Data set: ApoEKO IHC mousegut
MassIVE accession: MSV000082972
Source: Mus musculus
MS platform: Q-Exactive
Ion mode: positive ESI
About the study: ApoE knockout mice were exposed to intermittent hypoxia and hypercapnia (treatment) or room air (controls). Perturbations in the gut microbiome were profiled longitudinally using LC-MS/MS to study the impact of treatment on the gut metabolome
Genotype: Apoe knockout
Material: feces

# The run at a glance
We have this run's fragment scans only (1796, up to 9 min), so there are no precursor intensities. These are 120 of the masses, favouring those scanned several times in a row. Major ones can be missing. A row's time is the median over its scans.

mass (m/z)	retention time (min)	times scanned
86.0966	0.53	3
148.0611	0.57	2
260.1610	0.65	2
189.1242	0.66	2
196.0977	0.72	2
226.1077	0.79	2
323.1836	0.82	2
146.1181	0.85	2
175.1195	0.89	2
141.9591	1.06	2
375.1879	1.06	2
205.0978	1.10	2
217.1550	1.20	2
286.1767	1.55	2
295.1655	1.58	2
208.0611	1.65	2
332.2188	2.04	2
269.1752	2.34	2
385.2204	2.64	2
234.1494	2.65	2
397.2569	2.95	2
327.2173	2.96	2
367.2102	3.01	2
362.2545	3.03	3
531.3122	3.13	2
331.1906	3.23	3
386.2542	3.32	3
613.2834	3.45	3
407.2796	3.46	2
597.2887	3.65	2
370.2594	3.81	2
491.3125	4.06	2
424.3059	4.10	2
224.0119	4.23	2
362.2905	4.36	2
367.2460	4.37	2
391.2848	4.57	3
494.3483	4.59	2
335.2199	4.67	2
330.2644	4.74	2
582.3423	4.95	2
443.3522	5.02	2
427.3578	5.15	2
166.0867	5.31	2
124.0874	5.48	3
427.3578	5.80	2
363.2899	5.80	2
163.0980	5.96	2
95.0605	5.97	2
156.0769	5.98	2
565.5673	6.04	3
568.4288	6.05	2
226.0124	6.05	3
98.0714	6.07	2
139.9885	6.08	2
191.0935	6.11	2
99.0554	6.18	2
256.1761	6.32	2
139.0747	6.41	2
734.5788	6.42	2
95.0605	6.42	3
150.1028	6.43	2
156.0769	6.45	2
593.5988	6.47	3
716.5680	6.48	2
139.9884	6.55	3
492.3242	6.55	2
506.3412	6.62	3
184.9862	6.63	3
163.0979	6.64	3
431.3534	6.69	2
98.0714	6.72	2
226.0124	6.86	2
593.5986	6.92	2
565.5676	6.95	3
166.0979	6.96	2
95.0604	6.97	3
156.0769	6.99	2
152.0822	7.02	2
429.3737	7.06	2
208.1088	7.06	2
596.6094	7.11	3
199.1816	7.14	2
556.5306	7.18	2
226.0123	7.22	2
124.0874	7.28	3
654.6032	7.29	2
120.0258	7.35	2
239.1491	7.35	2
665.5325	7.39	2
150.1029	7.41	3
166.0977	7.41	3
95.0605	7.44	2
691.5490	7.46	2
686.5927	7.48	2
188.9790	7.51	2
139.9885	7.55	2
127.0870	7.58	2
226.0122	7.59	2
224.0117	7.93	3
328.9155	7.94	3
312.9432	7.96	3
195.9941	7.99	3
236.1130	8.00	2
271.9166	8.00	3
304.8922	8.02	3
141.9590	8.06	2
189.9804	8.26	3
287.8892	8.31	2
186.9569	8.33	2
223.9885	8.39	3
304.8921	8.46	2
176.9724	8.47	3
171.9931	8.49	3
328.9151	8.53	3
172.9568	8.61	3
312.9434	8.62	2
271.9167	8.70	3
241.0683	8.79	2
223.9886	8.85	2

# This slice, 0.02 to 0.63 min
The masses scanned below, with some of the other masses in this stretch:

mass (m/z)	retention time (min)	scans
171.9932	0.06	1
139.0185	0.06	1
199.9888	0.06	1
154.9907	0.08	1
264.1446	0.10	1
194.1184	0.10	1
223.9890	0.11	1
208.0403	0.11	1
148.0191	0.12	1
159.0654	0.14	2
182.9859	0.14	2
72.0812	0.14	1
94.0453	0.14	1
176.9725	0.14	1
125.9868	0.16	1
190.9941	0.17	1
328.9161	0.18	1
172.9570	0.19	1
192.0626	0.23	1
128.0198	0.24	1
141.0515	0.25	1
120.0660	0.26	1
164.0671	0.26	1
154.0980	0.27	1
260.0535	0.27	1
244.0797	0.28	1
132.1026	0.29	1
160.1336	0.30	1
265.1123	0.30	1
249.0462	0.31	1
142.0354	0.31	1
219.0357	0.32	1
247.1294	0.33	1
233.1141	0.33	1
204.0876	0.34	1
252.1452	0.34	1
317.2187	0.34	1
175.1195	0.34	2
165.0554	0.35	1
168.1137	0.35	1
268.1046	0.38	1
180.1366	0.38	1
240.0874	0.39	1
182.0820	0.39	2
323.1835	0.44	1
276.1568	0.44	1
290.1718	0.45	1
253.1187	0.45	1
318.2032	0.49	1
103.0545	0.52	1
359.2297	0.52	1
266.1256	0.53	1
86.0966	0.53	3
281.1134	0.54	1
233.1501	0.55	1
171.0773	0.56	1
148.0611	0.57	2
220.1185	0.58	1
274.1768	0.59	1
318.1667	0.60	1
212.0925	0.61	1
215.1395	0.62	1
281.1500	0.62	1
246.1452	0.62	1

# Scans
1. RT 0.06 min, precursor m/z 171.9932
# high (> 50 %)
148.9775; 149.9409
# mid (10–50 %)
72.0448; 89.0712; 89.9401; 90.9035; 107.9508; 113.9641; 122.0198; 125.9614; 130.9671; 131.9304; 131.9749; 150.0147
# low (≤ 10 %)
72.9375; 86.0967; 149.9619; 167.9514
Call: Likely inorganic or metal-containing ion.

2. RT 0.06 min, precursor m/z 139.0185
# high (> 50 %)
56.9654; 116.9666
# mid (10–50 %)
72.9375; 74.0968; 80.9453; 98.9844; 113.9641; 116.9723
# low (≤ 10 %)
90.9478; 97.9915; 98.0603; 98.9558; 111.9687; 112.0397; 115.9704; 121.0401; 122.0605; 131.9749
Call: Likely inorganic or metal-containing ion.

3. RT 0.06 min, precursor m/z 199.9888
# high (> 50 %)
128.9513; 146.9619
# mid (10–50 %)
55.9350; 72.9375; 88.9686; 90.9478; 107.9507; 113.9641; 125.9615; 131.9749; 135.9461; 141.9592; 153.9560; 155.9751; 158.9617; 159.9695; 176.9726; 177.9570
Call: Likely inorganic or metal-containing ion.

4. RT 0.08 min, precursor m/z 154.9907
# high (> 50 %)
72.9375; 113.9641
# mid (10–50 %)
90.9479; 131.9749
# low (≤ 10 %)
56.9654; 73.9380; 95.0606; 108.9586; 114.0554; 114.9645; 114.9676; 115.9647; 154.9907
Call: Likely inorganic or metal-containing ion.

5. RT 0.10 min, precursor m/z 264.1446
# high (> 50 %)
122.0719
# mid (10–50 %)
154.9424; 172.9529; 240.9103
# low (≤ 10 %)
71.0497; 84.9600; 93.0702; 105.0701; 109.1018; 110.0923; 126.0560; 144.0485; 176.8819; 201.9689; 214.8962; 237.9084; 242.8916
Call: Small ions: 122.0719 C6H8N3+, 71.0497 C4H7O+.

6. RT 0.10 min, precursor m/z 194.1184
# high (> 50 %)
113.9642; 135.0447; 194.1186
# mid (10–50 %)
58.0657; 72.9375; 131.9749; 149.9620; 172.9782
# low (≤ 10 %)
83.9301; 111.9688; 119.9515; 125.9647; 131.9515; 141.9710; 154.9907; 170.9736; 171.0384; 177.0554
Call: C11H16NO2+; most likely C11H15NO2 as [M+H]+. No structure assigned. Some main peaks are unassigned, so the spectrum may be mixed.

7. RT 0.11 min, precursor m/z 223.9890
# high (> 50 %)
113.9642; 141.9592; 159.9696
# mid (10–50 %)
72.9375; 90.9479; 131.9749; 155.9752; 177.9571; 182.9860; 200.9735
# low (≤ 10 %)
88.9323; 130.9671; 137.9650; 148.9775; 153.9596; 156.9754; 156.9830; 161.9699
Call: Likely inorganic or metal-containing ion.

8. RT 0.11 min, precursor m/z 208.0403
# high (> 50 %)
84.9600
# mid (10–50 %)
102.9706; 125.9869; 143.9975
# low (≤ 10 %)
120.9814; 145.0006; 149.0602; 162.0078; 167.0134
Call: Reads as calcium adduct ion (CaC7H10N3O2+).

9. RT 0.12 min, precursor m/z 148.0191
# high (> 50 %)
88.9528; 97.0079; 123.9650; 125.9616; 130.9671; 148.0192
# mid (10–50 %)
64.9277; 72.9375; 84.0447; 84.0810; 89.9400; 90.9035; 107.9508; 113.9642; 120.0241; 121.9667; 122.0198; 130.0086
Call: Losses from the precursor: H2O to 130.0086, CO to 120.0241.

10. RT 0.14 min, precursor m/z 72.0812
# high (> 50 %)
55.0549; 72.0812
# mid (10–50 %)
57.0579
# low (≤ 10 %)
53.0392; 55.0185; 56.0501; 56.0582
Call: Tentative composition C4H10N+.
Peak formulas, by exact mass: 55.0549 C4H7+ loss of NH3; 72.0812 C4H10N+ (precursor)

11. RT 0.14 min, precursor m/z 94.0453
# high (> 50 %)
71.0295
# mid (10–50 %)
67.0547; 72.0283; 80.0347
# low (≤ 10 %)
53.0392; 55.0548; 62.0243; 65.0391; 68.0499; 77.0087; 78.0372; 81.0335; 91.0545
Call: Unknown.

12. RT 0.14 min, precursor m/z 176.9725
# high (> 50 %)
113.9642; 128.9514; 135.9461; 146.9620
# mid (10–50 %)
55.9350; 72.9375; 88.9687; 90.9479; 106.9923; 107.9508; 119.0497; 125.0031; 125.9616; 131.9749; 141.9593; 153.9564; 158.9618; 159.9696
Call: Likely inorganic or metal-containing ion.

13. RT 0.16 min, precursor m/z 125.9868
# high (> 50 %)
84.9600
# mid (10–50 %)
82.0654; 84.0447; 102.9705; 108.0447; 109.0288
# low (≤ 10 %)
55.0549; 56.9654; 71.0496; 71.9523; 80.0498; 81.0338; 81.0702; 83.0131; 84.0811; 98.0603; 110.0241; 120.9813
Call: Reads as calcium adduct ion (CaC3H4NO2+).

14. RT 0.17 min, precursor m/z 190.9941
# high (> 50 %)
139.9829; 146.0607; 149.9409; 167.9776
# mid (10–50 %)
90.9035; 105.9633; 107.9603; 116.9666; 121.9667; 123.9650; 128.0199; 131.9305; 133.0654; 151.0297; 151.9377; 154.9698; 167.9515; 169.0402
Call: Likely inorganic or metal-containing ion.

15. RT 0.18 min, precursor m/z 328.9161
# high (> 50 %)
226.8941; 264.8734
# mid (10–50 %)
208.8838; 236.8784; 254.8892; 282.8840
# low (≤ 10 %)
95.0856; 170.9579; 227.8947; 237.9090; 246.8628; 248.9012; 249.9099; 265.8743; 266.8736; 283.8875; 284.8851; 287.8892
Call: Likely inorganic or metal-containing ion.

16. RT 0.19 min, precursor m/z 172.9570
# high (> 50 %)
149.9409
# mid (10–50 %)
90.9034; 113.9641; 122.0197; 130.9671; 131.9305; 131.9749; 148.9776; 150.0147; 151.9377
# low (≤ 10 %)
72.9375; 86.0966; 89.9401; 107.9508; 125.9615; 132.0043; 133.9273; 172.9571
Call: Likely inorganic or metal-containing ion.

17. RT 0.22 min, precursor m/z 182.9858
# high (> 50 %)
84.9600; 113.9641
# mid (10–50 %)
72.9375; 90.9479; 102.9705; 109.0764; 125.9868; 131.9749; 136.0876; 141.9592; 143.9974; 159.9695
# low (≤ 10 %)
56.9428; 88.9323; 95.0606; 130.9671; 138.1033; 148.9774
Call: Likely inorganic or metal-containing ion.

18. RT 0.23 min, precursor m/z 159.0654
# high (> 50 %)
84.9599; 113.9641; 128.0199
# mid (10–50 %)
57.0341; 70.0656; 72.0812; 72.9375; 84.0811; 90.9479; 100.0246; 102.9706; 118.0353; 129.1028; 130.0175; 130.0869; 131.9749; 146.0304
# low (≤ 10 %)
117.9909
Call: Small ions: 57.0341 C3H5O+.

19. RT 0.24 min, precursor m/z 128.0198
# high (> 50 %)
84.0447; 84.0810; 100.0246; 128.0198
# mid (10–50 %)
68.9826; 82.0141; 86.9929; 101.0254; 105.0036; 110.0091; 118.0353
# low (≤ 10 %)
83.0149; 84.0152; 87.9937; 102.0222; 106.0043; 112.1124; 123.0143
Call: Reads as magnesium adduct ion (MgC3H6NO3+).

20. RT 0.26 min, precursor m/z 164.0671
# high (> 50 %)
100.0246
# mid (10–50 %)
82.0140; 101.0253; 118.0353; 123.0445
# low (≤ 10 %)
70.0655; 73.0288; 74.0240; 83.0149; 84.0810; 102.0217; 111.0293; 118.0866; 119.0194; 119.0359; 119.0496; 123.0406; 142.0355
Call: Reads as magnesium adduct ion (MgC6H10N3O+).

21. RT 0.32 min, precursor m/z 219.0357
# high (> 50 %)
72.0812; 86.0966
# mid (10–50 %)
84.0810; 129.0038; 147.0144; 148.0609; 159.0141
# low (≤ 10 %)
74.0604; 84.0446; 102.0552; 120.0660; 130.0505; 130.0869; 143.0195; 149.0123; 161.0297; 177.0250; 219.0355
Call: Losses from the precursor: C2H4O2 to 159.0141. Small ions: 148.0609 C5H10NO4+.

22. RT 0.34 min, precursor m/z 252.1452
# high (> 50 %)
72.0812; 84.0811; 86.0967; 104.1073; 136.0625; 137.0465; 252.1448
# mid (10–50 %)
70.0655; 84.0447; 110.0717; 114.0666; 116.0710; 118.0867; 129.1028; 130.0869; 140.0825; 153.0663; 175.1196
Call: Losses from the precursor: C6H12O6 to 72.0812. Small ions: 153.0663 C7H9N2O2+, 140.0825 C6H10N3O+, 137.0465 C5H5N4O+, 136.0625 C5H6N5+, 130.0869 C6H12NO2+, 129.1028 C6H13N2O+, 118.0867 C5H12NO2+, 116.0710 C5H10NO2+, 114.0666 C4H8N3O+, 110.0717 C5H8N3+, 104.1073 C5H14NO+, 86.0967 C5H12N+, 84.0811 C5H10N+, 72.0812 C4H10N+, 70.0655 C4H8N+. Commonly read as 136.0625 (protonated adenine), 110.0717 (histidine immonium), 104.1073 (choline), though other structures fit. Tentative formulas, best first: C11H18N5O2+ 0.43.

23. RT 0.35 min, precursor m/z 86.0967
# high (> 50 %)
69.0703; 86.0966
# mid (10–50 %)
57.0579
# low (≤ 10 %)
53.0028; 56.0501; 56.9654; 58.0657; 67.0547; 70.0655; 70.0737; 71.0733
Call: The ion is C5H12N+.
Peak formulas, by exact mass: 56.0501 C3H6N+ loss of C2H6; 58.0657 C3H8N+ loss of C2H4; 69.0703 C5H9+ loss of NH3; 86.0966 C5H12N+ (precursor)

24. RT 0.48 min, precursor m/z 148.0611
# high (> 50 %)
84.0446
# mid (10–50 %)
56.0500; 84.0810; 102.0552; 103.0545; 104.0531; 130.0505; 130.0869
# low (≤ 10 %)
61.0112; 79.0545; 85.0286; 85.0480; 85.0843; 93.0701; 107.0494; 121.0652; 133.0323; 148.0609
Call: glutamic acid, NC(CCC(=O)O)C(=O)O; C5H9NO4, [M+H]+. No standard was run. Likely class: Carboxylic acids and derivatives.
Peak formulas, by exact mass: 56.0500 C3H6N+ loss of C2H4O4; 84.0446 C4H6NO+ loss of CH2O2 + H2O; 102.0552 C4H8NO2+ loss of CH2O2; 130.0505 C5H8NO3+ loss of H2O; 148.0609 C5H10NO4+ (precursor)
Structure candidates for C5H9NO4 [M+H]+, most likely first: glutamic acid, NC(CCC(=O)O)C(=O)O: 98%; not listed: 2%

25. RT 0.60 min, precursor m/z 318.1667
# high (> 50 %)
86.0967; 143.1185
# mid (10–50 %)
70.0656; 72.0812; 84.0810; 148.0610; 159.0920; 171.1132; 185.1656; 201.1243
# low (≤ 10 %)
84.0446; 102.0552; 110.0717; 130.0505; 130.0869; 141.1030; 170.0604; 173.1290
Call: C13H24N3O6+; most likely C13H23N3O6 as [M+H]+. No structure assigned.
Peak formulas, by exact mass: 70.0656 C4H8N+; 72.0812 C4H10N+; 84.0446 C4H6NO+; 84.0810 C5H10N+; 86.0967 C5H12N+; 102.0552 C4H8NO2+; 110.0717 C5H8N3+; 130.0505 C5H8NO3+ loss of C8H16N2O3; 130.0869 C6H12NO2+ loss of C7H12N2O4; 141.1030 C7H13N2O+ loss of C6H11NO5; 143.1185 C7H15N2O+ loss of C6H9NO5; 148.0610 C5H10NO4+ loss of C8H14N2O2; 159.0920 C10H11N2+; 170.0604 C11H8NO+; 171.1132 C8H15N2O2+ loss of C5H9NO4; 173.1290 C8H17N2O2+ loss of C5H7NO4; 185.1656 C10H21N2O+ loss of C3H3NO5; 201.1243 C9H17N2O3+ loss of C4H7NO3

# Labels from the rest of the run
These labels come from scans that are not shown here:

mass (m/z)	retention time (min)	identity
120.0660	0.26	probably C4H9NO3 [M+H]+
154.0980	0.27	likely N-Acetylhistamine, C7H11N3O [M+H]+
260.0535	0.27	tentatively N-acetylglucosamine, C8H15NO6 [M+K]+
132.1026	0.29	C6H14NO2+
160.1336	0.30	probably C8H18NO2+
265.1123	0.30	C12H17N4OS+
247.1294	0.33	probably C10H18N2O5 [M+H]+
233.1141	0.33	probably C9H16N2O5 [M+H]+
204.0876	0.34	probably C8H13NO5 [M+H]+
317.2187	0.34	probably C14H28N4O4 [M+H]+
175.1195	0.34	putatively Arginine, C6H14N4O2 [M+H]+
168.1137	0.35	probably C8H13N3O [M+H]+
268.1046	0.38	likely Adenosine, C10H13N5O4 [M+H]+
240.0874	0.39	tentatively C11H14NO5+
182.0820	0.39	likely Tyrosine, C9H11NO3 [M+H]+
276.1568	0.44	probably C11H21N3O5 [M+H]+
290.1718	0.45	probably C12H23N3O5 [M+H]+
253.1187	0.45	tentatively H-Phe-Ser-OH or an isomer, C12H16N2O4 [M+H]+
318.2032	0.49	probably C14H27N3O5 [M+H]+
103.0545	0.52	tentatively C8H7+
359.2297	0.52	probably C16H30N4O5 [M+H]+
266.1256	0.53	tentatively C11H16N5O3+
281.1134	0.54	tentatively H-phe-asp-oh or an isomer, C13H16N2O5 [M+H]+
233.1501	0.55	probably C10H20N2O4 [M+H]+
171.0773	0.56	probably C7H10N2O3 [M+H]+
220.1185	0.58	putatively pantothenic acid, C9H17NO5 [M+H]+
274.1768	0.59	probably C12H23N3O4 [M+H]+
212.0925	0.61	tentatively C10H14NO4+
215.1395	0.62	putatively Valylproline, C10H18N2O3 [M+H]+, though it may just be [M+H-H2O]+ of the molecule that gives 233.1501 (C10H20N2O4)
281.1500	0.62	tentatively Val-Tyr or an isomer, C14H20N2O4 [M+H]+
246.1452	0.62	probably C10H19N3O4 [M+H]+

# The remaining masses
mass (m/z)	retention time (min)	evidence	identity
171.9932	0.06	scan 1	probably an inorganic or metal-containing ion
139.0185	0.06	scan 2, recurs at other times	probably an inorganic or metal-containing ion (perhaps background, or a peak's tail)
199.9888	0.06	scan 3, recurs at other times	probably an inorganic or metal-containing ion (perhaps background, or a peak's tail)
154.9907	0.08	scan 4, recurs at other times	probably an inorganic or metal-containing ion (perhaps background, or a peak's tail)
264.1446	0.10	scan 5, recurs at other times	no label (perhaps background, or a peak's tail)
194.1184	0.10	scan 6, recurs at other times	probably C11H15NO2 [M+H]+ (the spectrum may be mixed) (perhaps background, or a peak's tail)
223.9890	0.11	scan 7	probably an inorganic or metal-containing ion
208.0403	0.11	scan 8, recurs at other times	probably a calcium adduct ion (perhaps background, or a peak's tail)
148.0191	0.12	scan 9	no label
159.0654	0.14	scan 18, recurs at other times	no label (perhaps background, or a peak's tail)
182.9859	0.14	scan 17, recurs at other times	probably an inorganic or metal-containing ion (perhaps background, or a peak's tail)
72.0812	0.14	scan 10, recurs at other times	tentatively C4H10N+ (perhaps background, or a peak's tail)
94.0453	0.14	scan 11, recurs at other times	no label (perhaps background, or a peak's tail)
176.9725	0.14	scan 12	probably an inorganic or metal-containing ion
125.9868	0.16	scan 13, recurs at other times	probably a calcium adduct ion (perhaps background, or a peak's tail)
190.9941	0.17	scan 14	probably an inorganic or metal-containing ion
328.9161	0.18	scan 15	probably an inorganic or metal-containing ion
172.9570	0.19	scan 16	probably an inorganic or metal-containing ion
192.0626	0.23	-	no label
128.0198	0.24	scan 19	probably a magnesium adduct ion
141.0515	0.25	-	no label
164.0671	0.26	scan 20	probably a magnesium adduct ion
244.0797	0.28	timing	probably [M+Na]+ of the molecule that gives 260.0535 (tentatively N-acetylglucosamine)
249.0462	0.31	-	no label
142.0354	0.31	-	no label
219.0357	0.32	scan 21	no label
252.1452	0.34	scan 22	no label
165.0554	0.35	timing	probably [M+H-NH3]+ of the molecule that gives 182.0820 (likely Tyrosine)
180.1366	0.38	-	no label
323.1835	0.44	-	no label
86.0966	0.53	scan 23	C5H12N+
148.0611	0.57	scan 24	glutamic acid, C5H9NO4 [M+H]+
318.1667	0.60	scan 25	probably C13H23N3O6 [M+H]+

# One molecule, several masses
- At 0.27 min, 2 masses probably come from one molecule, tentatively N-acetylglucosamine (C8H15NO6): 260.0535 [M+K]+ and 244.0797 [M+Na]+.
- At 0.39 min, 2 masses probably come from one molecule, likely Tyrosine (C9H11NO3): 182.0820 [M+H]+ and 165.0554 [M+H-NH3]+.